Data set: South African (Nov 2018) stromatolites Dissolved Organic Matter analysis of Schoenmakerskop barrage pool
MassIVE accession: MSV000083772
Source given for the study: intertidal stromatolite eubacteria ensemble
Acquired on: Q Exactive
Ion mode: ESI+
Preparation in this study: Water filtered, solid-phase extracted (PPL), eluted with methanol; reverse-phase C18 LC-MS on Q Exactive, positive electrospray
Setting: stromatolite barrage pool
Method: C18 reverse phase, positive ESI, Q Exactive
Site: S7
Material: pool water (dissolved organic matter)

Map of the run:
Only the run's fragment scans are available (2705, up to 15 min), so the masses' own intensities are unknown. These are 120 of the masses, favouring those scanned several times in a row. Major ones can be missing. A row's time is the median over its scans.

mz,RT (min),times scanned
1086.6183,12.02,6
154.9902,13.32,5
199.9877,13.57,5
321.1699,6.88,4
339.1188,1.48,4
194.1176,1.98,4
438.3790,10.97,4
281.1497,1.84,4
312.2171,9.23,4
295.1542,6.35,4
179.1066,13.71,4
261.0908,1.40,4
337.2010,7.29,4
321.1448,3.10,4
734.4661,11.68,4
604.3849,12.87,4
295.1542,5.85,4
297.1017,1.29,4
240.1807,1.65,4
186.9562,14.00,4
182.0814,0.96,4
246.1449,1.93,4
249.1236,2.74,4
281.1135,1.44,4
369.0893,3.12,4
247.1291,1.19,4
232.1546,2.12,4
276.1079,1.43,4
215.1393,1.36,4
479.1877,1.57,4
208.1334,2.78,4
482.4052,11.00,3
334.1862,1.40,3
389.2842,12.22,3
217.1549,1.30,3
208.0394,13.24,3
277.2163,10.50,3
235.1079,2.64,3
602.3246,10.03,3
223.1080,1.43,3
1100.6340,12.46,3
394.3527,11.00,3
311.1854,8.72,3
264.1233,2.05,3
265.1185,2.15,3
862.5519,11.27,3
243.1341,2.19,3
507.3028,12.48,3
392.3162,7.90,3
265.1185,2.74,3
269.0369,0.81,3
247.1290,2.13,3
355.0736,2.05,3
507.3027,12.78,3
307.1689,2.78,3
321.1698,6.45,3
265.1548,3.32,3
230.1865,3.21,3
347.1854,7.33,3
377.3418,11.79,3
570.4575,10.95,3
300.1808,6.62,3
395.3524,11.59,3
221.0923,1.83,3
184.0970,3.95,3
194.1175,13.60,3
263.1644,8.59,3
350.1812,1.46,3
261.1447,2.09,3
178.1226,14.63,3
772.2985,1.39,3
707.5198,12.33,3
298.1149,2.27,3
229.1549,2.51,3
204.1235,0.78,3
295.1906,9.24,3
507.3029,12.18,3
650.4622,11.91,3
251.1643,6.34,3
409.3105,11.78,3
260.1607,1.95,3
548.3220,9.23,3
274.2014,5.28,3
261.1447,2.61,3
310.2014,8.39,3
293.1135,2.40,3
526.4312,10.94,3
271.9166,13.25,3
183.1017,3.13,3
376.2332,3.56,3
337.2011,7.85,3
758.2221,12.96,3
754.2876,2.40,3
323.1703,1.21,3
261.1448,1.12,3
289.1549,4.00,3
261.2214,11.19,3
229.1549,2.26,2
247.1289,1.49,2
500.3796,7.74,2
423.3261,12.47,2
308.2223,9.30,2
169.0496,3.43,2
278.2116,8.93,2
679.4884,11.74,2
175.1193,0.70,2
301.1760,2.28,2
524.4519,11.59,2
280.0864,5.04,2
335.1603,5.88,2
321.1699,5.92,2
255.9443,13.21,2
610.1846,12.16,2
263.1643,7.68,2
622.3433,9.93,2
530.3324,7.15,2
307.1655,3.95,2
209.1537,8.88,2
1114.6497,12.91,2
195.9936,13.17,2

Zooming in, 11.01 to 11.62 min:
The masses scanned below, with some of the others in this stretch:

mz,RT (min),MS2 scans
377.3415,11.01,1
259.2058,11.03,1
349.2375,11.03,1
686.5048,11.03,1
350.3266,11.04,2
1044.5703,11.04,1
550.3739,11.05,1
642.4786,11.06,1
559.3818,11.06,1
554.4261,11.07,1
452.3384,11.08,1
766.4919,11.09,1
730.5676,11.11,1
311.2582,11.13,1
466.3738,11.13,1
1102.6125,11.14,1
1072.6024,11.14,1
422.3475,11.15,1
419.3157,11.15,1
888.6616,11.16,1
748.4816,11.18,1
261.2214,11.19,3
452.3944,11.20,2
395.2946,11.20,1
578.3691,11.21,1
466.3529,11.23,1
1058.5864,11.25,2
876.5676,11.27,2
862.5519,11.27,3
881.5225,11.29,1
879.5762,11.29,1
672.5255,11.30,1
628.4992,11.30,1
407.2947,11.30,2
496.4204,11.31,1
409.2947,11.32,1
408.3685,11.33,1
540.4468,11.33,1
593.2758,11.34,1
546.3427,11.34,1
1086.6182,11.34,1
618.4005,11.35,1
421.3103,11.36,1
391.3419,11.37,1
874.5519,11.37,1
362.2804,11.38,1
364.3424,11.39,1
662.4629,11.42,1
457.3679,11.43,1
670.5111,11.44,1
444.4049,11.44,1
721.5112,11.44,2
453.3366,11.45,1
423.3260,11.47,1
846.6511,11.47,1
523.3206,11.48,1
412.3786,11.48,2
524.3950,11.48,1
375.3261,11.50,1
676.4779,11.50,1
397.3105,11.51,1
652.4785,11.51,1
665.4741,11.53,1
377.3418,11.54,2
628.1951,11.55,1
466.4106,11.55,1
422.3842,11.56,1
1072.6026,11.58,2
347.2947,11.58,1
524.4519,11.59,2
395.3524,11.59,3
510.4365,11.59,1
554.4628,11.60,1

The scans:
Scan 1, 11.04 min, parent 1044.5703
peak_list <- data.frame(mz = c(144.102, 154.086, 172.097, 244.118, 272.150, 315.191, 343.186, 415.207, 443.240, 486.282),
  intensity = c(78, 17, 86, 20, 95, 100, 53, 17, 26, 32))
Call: Small ions: 172.097 C8H14NO3+, 154.086 C8H12NO2+, 144.102 C7H14NO2+. Formula: undetermined. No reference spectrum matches.

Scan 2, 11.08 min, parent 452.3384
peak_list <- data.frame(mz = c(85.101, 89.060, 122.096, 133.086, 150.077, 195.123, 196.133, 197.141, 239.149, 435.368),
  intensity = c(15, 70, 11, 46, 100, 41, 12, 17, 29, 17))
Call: Tentative composition C27H42N5O+.

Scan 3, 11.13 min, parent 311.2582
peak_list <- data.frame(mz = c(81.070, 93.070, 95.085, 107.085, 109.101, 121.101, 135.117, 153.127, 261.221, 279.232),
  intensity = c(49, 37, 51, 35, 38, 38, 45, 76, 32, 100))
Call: Composition C19H35O3+; not identified further. May be an in-source fragment. Confidence 1.00.
Fragment ions: 279.232: C18H31O2+ (CH4O lost); 261.221: C18H29O+; 153.127: C10H17O+; 135.117: C10H15+; 109.101: C8H13+; 107.085: C8H11+; 95.085: C7H11+; 93.070: C7H9+; 81.070: C6H9+

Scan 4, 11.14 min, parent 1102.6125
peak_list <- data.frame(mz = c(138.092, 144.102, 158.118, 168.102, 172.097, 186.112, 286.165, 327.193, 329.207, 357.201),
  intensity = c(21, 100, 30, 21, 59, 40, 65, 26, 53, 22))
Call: Small ions: 172.097 C8H14NO3+, 168.102 C9H14NO2+, 158.118 C8H16NO2+, 144.102 C7H14NO2+, 138.092 C8H12NO+. Formula: undetermined. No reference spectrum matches.

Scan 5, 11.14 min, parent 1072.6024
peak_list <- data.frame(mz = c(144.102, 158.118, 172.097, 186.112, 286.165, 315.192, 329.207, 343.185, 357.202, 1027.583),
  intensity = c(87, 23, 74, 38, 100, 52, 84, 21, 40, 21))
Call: Ion C50H86N7O18+, likely [M+NH4]+ of C50H82N6O18; structure open. Confidence 0.90.
Fragment ions: 1027.583: C49H83N6O17+ (CH3NO lost); 343.185: C16H27N2O6+; 329.207: C16H29N2O5+; 286.165: C14H24NO5+; 186.112: C9H16NO3+; 172.097: C8H14NO3+; 158.118: C8H16NO2+; 144.102: C7H14NO2+

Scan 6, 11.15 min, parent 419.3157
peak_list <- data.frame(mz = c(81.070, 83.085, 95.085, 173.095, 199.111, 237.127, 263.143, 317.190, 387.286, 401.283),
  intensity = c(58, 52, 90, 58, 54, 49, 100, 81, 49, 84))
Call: Composition C26H43O4+; not identified further. Confidence 0.97.
Fragment ions: 173.095: C12H13O+; 95.085: C7H11+; 83.085: C6H11+; 81.070: C6H9+

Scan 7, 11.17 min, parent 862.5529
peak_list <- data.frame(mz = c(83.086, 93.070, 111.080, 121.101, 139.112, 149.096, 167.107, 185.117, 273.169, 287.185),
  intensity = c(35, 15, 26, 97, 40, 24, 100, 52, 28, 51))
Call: Composition C44H80NO15+; not identified further. Confidence 0.93.
Fragment ions: 287.185: C15H27O5+; 273.169: C14H25O5+; 185.117: C10H17O3+; 167.107: C10H15O2+; 149.096: C10H13O+; 139.112: C9H15O+; 111.080: C7H11O+; 93.070: C7H9+; 83.086: C6H11+

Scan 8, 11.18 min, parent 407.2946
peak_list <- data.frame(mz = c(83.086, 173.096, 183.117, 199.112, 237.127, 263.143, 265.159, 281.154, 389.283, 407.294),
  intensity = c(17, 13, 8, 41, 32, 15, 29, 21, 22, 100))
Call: Composition C28H39O2+; not identified further. Confidence 0.97.
Fragment ions: 407.294: C28H39O2+ (precursor); 389.283: C28H37O+ (H2O lost); 281.154: C19H21O2+; 265.159: C19H21O+; 263.143: C19H19O+; 237.127: C17H17O+; 199.112: C14H15O+; 183.117: C14H15+; 173.096: C12H13O+; 83.086: C6H11+

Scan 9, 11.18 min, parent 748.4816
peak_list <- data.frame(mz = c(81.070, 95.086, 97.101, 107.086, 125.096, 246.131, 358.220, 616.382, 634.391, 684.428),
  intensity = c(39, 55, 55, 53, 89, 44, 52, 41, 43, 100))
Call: Small ions: 125.096 C8H13O+, 107.086 C8H11+, 97.101 C7H13+, 95.086 C7H11+, 81.070 C6H9+. Ranked ion formulas (unconfirmed): C42H70NO8S+ 0.10. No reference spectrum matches.

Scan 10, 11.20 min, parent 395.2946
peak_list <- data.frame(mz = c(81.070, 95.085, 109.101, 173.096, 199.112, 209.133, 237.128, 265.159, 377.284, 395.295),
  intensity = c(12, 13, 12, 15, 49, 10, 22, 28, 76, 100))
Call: Composition C27H39O2+; not identified further. Confidence 1.00.
Fragment ions: 395.295: C27H39O2+ (precursor); 377.284: C27H37O+ (H2O lost); 265.159: C19H21O+; 237.128: C17H17O+; 209.133: C16H17+; 199.112: C14H15O+; 173.096: C12H13O+; 109.101: C8H13+; 95.085: C7H11+; 81.070: C6H9+
Possible structures for C27H42O4 [M+H-2H2O]+ (probability): 3beta,5alpha,9alpha-trihydroxycholesta-7,14-dien-6-one, CC(C)CCCC(C)C1CC=C2C3=CC(=O)C4(O)CC(O)CCC4(C)C3(O)CCC21C, p=12%; CC(C)CCCC(C)C1CCC2(O)C3=CC(=O)C4(O)CC(O)CCC4(C)C3=CCC12C (in silico), p=5%; not listed, p=83%

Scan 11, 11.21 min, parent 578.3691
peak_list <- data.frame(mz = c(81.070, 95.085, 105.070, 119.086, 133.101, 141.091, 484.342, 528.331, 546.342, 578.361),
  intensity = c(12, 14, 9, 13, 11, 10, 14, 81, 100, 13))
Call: Composition C32H52NO8+; not identified further. Confidence 0.98.
Fragment ions: 546.342: C31H48NO7+ (CH4O lost); 528.331: C31H46NO6+; 484.342: C30H46NO4+ (C2H6O4 lost); 141.091: C8H13O2+; 119.086: C9H11+; 105.070: C8H9+; 95.085: C7H11+; 81.070: C6H9+

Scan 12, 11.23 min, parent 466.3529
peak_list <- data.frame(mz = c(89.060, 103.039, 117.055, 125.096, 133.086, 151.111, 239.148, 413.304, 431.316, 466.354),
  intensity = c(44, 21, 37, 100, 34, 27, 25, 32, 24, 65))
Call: Tentative composition C27H48NO5+. Confidence 0.88.
Fragment ions: 466.354: C27H48NO5+ (precursor); 431.316: C27H43O4+ (H2O + NH3 lost); 413.304: C27H41O3+ (2 H2O + NH3 lost); 151.111: C10H15O+; 125.096: C8H13O+; 117.055: C5H9O3+; 103.039: C4H7O3+
Possible structures for C27H44O5 [M+NH4]+ (probability): 2-Deoxyecdysone, CC(C(O)CCC(C)(C)O)C1CCC2(O)C3=CC(=O)C4CC(O)CCC4(C)C3CCC12C, p=14%; not listed, p=86%

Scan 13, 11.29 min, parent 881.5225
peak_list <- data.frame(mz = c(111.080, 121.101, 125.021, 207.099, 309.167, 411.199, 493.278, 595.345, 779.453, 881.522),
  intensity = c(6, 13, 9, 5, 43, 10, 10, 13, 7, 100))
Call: Tentative composition C45H78NaO15+. Another ion of the same compound would help confirm this. Confidence 0.80.
Fragment ions: 881.522: C45H78NaO15+ (precursor); 779.453: C40H68NaO13+; 595.345: C30H52NaO10+; 493.278: C25H42NaO8+; 411.199: C19H32NaO8+; 309.167: C15H26NaO5+; 207.099: C10H16NaO3+; 125.021: C4H6NaO3+; 111.080: C7H11O+

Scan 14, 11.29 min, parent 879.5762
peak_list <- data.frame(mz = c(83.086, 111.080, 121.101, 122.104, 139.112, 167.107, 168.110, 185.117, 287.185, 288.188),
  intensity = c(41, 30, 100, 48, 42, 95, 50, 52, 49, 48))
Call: Tentative composition C44H83N2O15+. Another ion of the same compound would help confirm this. Confidence 0.52.
Fragment ions: 287.185: C15H27O5+; 185.117: C10H17O3+; 167.107: C10H15O2+; 139.112: C9H15O+; 111.080: C7H11O+; 83.086: C6H11+

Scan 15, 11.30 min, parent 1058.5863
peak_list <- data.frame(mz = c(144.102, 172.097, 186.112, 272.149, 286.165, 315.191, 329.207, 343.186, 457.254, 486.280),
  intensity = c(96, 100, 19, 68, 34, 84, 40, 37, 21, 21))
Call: Ion C49H84N7O18+, likely [M+NH4]+ of C49H80N6O18; structure open. Confidence 0.97. Class: Peptidomimetics.
Fragment ions: 343.186: C16H27N2O6+; 329.207: C16H29N2O5+; 315.191: C15H27N2O5+; 286.165: C14H24NO5+; 272.149: C13H22NO5+; 186.112: C9H16NO3+; 172.097: C8H14NO3+; 144.102: C7H14NO2+

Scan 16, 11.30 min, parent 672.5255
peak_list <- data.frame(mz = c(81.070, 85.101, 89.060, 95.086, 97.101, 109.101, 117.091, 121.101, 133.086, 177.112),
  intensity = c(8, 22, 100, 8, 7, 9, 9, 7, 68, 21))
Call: Ion C34H74NO11+, likely [M+NH4]+ of C34H70O11; structure open. Confidence 0.95.
Fragment ions: 177.112: C8H17O4+; 117.091: C6H13O2+; 109.101: C8H13+; 97.101: C7H13+; 95.086: C7H11+; 89.060: C4H9O2+; 85.101: C6H13+; 81.070: C6H9+
Possible structures for C34H70O11 [M+NH4]+ (probability): CCCCCCCCCCCCCCOCCOCCOCCOCCOCCOCCOCCOCCOCCOCCO, p=50%; not listed, p=50%

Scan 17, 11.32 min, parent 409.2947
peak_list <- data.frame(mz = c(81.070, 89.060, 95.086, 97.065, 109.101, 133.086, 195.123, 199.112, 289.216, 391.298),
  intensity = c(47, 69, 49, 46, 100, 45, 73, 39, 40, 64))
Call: Ion C24H41O5+, likely [M+H]+ of C24H40O5; structure open. This scan alone may not settle the call. Confidence 0.87.
Fragment ions: 289.216: C19H29O2+; 199.112: C14H15O+; 195.123: C8H19O5+; 109.101: C8H13+; 97.065: C6H9O+; 95.086: C7H11+; 81.070: C6H9+

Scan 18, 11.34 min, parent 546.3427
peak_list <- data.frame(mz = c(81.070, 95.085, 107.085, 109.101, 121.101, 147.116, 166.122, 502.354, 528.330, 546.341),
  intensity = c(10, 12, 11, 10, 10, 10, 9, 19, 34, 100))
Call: Composition C31H48NO7+; not identified further. Confidence 0.99.
Fragment ions: 546.341: C31H48NO7+ (precursor); 528.330: C31H46NO6+ (H2O lost); 166.122: C10H16NO+; 147.116: C11H15+; 109.101: C8H13+; 107.085: C8H11+; 95.085: C7H11+; 81.070: C6H9+

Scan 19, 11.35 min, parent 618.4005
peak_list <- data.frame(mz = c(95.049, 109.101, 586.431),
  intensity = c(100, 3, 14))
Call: Tentative composition C35H56NO8+. Confidence 0.77.
Fragment ions: 95.049: C6H7O+

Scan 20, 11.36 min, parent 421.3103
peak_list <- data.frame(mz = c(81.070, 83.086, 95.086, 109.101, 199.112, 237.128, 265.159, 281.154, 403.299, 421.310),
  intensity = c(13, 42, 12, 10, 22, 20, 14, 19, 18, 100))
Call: Composition C29H41O2+; not identified further. Confidence 0.94.
Fragment ions: 421.310: C29H41O2+ (precursor); 403.299: C29H39O+ (H2O lost); 281.154: C19H21O2+; 265.159: C19H21O+; 237.128: C17H17O+; 199.112: C14H15O+; 109.101: C8H13+; 95.086: C7H11+; 83.086: C6H11+; 81.070: C6H9+

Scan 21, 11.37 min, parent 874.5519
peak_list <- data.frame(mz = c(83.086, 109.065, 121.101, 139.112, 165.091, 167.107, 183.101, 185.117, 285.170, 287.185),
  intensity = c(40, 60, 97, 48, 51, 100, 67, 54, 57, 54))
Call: Ion C45H80NO15+, likely [M+NH4]+ of C45H76O15; structure open. Confidence 0.95.
Fragment ions: 287.185: C15H27O5+; 285.170: C15H25O5+; 185.117: C10H17O3+; 183.101: C10H15O3+; 167.107: C10H15O2+; 165.091: C10H13O2+; 139.112: C9H15O+; 109.065: C7H9O+; 83.086: C6H11+

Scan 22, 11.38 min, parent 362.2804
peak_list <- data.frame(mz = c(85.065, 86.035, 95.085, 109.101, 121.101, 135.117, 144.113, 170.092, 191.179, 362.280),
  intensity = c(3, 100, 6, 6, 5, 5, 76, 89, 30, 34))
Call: Ion C21H36N3O2+, likely [M+H]+ of C21H35N3O2; structure open. Confidence 0.80.
Fragment ions: 362.280: C21H36N3O2+ (precursor); 191.179: C14H23+; 170.092: C7H12N3O2+; 144.113: C6H14N3O+; 135.117: C10H15+; 109.101: C8H13+; 95.085: C7H11+

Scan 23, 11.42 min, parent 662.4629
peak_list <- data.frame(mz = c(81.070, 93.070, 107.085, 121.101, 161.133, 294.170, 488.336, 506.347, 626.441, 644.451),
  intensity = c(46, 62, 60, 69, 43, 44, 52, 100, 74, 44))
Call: Composition C38H64NO8+; not identified further. Confidence 0.99.
Fragment ions: 644.451: C38H62NO7+ (H2O lost); 626.441: C38H60NO6+ (2 H2O lost); 506.347: C29H48NO6+; 488.336: C29H46NO5+; 294.170: C16H24NO4+; 161.133: C12H17+; 107.085: C8H11+; 93.070: C7H9+; 81.070: C6H9+

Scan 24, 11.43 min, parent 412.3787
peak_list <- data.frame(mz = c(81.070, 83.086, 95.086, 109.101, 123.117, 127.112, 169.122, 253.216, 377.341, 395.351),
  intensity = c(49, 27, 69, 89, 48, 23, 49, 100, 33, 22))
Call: Composition C25H50NO3+; not identified further. Confidence 0.99.
Fragment ions: 395.351: C25H47O3+ (NH3 lost); 377.341: C25H45O2+ (H2O + NH3 lost); 253.216: C16H29O2+; 169.122: C10H17O2+; 127.112: C8H15O+; 123.117: C9H15+; 109.101: C8H13+; 95.086: C7H11+; 83.086: C6H11+; 81.070: C6H9+

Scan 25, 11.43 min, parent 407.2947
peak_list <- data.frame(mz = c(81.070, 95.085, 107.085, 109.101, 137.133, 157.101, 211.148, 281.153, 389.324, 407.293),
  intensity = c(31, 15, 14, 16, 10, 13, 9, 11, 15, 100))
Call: Tentative composition C28H39O2+. Confidence 0.59.
Fragment ions: 407.293: C28H39O2+ (precursor); 281.153: C19H21O2+; 211.148: C16H19+; 157.101: C12H13+; 137.133: C10H17+; 109.101: C8H13+; 107.085: C8H11+; 95.085: C7H11+; 81.070: C6H9+

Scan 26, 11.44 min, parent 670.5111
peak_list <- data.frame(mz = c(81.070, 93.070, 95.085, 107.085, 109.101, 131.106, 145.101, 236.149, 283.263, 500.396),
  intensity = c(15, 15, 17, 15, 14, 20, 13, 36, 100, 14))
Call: Composition C34H72NO11+; not identified further. Confidence 0.99.
Fragment ions: 283.263: C18H35O2+; 236.149: C10H22NO5+; 131.106: C7H15O2+; 109.101: C8H13+; 107.085: C8H11+; 95.085: C7H11+; 93.070: C7H9+; 81.070: C6H9+

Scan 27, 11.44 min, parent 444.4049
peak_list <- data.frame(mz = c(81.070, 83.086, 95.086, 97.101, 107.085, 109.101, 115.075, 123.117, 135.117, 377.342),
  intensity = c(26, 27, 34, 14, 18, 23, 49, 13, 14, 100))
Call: Ion C26H54NO4+, likely [M+NH4]+ of C26H50O4; structure open. Confidence 0.94. Class: Fatty Acyls.
Fragment ions: 377.342: C25H45O2+; 135.117: C10H15+; 123.117: C9H15+; 115.075: C6H11O2+; 109.101: C8H13+; 107.085: C8H11+; 97.101: C7H13+; 95.086: C7H11+; 83.086: C6H11+; 81.070: C6H9+

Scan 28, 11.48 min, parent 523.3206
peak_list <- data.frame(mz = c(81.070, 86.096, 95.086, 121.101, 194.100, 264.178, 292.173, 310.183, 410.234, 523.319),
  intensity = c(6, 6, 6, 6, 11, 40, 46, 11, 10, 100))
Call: Ranked ion formulas (unconfirmed): C28H47N2O5S+ 0.78. If C28H47N2O5S+: fragments: 410.234 C22H36NO4S+, 310.183 C17H28NO2S+, 292.173 C17H26NOS+, 264.178 C16H26NS+, 194.100 C11H16NS+, 95.086 C7H11+, 86.096 C5H12N+, 81.070 C6H9+. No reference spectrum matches.

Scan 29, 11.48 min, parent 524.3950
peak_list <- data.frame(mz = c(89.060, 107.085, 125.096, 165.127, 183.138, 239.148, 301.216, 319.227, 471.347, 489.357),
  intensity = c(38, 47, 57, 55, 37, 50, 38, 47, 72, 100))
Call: Tentative composition C30H54NO6+. Confidence 0.82.
Fragment ions: 489.357: C30H49O5+ (H2O + NH3 lost); 471.347: C30H47O4+ (2 H2O + NH3 lost); 319.227: C20H31O3+; 239.148: C10H23O6+; 183.138: C11H19O2+; 165.127: C11H17O+; 125.096: C8H13O+; 107.085: C8H11+

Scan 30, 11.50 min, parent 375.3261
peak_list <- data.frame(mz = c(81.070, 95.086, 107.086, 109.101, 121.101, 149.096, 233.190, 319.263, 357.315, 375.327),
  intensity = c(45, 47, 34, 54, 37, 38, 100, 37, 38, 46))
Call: Composition C25H43O2+; not identified further. Confidence 0.94.
Fragment ions: 375.327: C25H43O2+ (precursor); 357.315: C25H41O+ (H2O lost); 319.263: C21H35O2+ (C4H8 lost); 233.190: C16H25O+; 149.096: C10H13O+; 109.101: C8H13+; 107.086: C8H11+; 95.086: C7H11+; 81.070: C6H9+

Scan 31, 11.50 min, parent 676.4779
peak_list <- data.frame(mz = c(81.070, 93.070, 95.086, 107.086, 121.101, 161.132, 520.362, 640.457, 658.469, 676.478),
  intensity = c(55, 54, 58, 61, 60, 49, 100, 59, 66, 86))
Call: Tentative composition C39H66NO8+. Confidence 0.72.
Fragment ions: 676.478: C39H66NO8+ (precursor); 658.469: C39H64NO7+ (H2O lost); 640.457: C39H62NO6+ (2 H2O lost); 520.362: C30H50NO6+; 161.132: C12H17+; 107.086: C8H11+; 95.086: C7H11+; 93.070: C7H9+; 81.070: C6H9+

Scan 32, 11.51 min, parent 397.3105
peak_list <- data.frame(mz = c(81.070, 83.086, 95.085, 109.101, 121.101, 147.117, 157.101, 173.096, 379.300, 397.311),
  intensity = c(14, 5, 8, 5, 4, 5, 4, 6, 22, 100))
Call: Composition C27H41O2+; not identified further. Confidence 1.00.
Fragment ions: 397.311: C27H41O2+ (precursor); 379.300: C27H39O+ (H2O lost); 173.096: C12H13O+; 157.101: C12H13+; 147.117: C11H15+; 109.101: C8H13+; 95.085: C7H11+; 83.086: C6H11+; 81.070: C6H9+

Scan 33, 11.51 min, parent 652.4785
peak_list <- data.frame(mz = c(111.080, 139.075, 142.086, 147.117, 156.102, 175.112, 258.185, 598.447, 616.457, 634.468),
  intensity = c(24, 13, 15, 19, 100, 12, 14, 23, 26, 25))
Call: Composition C37H66NO8+; not identified further. Confidence 0.97.
Fragment ions: 634.468: C37H64NO7+ (H2O lost); 616.457: C37H62NO6+ (2 H2O lost); 598.447: C37H60NO5+ (3 H2O lost); 258.185: C17H24NO+; 175.112: C12H15O+; 156.102: C8H14NO2+; 147.117: C11H15+; 142.086: C7H12NO2+; 139.075: C8H11O2+; 111.080: C7H11O+

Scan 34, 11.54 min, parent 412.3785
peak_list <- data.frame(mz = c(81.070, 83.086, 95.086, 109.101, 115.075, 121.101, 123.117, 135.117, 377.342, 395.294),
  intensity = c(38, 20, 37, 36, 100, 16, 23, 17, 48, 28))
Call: Ion C25H50NO3+, likely [M+NH4]+ of C25H46O3; structure open. Confidence 0.95.
Fragment ions: 377.342: C25H45O2+ (H2O + NH3 lost); 135.117: C10H15+; 123.117: C9H15+; 115.075: C6H11O2+; 109.101: C8H13+; 95.086: C7H11+; 83.086: C6H11+; 81.070: C6H9+

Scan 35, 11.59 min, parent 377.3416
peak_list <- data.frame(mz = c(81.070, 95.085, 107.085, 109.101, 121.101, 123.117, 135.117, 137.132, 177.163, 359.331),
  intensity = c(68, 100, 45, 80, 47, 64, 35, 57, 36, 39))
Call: Appears at about the same time as scan 34, and the two masses fit one molecule, C25H46O3, as [M+NH4]+ there and [M+H-H2O]+ here. That would make the ion C25H45O2+.
Fragment ions: 359.331: C25H43O+ (H2O lost); 177.163: C13H21+; 137.132: C10H17+; 135.117: C10H15+; 123.117: C9H15+; 109.101: C8H13+; 107.085: C8H11+; 95.085: C7H11+; 81.070: C6H9+

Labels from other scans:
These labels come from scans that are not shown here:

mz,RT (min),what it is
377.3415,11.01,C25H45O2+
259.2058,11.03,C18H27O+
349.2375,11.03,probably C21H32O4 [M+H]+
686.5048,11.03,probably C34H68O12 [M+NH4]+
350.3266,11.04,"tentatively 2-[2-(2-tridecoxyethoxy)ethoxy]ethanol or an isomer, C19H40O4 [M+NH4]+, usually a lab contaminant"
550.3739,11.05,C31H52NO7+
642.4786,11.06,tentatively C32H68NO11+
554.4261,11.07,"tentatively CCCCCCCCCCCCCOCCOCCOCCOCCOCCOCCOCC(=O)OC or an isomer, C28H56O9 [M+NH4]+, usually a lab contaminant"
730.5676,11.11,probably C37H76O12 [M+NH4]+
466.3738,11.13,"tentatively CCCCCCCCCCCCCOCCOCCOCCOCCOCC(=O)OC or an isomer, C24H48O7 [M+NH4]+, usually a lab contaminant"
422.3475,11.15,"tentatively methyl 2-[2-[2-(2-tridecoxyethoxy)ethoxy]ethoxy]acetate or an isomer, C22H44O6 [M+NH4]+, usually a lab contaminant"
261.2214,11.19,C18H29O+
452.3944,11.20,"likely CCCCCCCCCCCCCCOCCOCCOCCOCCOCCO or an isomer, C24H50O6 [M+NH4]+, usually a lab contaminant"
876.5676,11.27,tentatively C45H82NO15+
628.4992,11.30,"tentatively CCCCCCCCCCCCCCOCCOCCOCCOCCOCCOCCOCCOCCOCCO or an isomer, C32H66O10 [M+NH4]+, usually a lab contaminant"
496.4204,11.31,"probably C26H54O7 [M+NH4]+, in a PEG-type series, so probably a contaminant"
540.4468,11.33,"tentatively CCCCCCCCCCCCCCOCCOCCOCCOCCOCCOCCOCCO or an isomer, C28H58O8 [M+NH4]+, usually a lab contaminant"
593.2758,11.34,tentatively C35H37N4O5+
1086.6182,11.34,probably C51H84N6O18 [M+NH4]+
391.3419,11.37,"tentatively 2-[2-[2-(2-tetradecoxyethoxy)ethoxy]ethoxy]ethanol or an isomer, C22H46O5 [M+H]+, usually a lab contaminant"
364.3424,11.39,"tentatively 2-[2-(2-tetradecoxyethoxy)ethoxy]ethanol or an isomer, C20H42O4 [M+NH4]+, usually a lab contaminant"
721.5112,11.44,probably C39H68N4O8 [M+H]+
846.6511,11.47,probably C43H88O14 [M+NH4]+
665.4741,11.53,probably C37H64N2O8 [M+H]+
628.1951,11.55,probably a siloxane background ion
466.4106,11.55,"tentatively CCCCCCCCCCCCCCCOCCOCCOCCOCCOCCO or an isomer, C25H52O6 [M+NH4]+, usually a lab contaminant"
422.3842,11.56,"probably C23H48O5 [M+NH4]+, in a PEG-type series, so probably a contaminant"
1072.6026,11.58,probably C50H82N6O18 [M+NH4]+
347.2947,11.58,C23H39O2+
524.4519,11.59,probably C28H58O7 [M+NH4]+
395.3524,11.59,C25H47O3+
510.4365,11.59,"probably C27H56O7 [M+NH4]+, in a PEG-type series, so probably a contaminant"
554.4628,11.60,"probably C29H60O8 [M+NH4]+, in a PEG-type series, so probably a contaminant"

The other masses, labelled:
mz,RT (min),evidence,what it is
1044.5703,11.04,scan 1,unknown
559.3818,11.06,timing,"probably [M+Na]+ of the molecule that gives 554.4261 (tentatively CCCCCCCCCCCCCOCCOCCOCCOCCOCCOCCOCC(=O)OC or an isomer), usually a lab contaminant"
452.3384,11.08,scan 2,tentatively C27H42N5O+
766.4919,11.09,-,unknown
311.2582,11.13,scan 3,C19H35O3+
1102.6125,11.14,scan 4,unknown
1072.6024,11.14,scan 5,probably C50H82N6O18 [M+NH4]+
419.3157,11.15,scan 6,C26H43O4+
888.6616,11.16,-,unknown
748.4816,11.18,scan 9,unknown
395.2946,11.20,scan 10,C27H39O2+
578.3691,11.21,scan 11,C32H52NO8+
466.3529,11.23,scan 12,tentatively C27H48NO5+
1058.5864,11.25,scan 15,probably C49H80N6O18 [M+NH4]+
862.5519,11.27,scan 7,C44H80NO15+
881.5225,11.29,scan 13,tentatively C45H78NaO15+
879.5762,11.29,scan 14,tentatively C44H83N2O15+
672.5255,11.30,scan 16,probably C34H70O11 [M+NH4]+
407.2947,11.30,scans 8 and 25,C28H39O2+
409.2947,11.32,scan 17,probably C24H40O5 [M+H]+
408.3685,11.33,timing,"probably [M+NH4]+ of the molecule that gives 391.3419 (C22H46O5), usually a lab contaminant"
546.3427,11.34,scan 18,C31H48NO7+
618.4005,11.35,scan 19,tentatively C35H56NO8+
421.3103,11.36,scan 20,C29H41O2+
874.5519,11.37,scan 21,probably C45H76O15 [M+NH4]+
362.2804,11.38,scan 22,probably C21H35N3O2 [M+H]+
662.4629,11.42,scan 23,C38H64NO8+
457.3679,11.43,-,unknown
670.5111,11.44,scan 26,C34H72NO11+
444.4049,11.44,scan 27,probably C26H50O4 [M+NH4]+
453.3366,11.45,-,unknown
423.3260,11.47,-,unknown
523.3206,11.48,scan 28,unknown
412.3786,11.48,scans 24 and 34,probably C25H46O3 [M+NH4]+
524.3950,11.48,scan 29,tentatively C30H54NO6+
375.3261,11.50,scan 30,C25H43O2+
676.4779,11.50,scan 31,tentatively C39H66NO8+
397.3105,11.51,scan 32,C27H41O2+
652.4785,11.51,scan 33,C37H66NO8+
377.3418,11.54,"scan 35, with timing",probably [M+H-H2O]+ of the molecule that gives 412.3786 (C25H46O3)

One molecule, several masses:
- At 11.07 min, 2 masses probably come from one molecule, tentatively CCCCCCCCCCCCCOCCOCCOCCOCCOCCOCCOCC(=O)OC or an isomer (C28H56O9), usually a lab contaminant: 554.4261 [M+NH4]+ and 559.3818 [M+Na]+.
- At 11.37 min, 2 masses probably come from one molecule, tentatively 2-[2-[2-(2-tetradecoxyethoxy)ethoxy]ethoxy]ethanol or an isomer (C22H46O5), usually a lab contaminant: 391.3419 [M+H]+ and 408.3685 [M+NH4]+.
- At 11.48 min, 2 masses probably come from one molecule, C25H46O3: 412.3786 [M+NH4]+ and 377.3418 [M+H-H2O]+.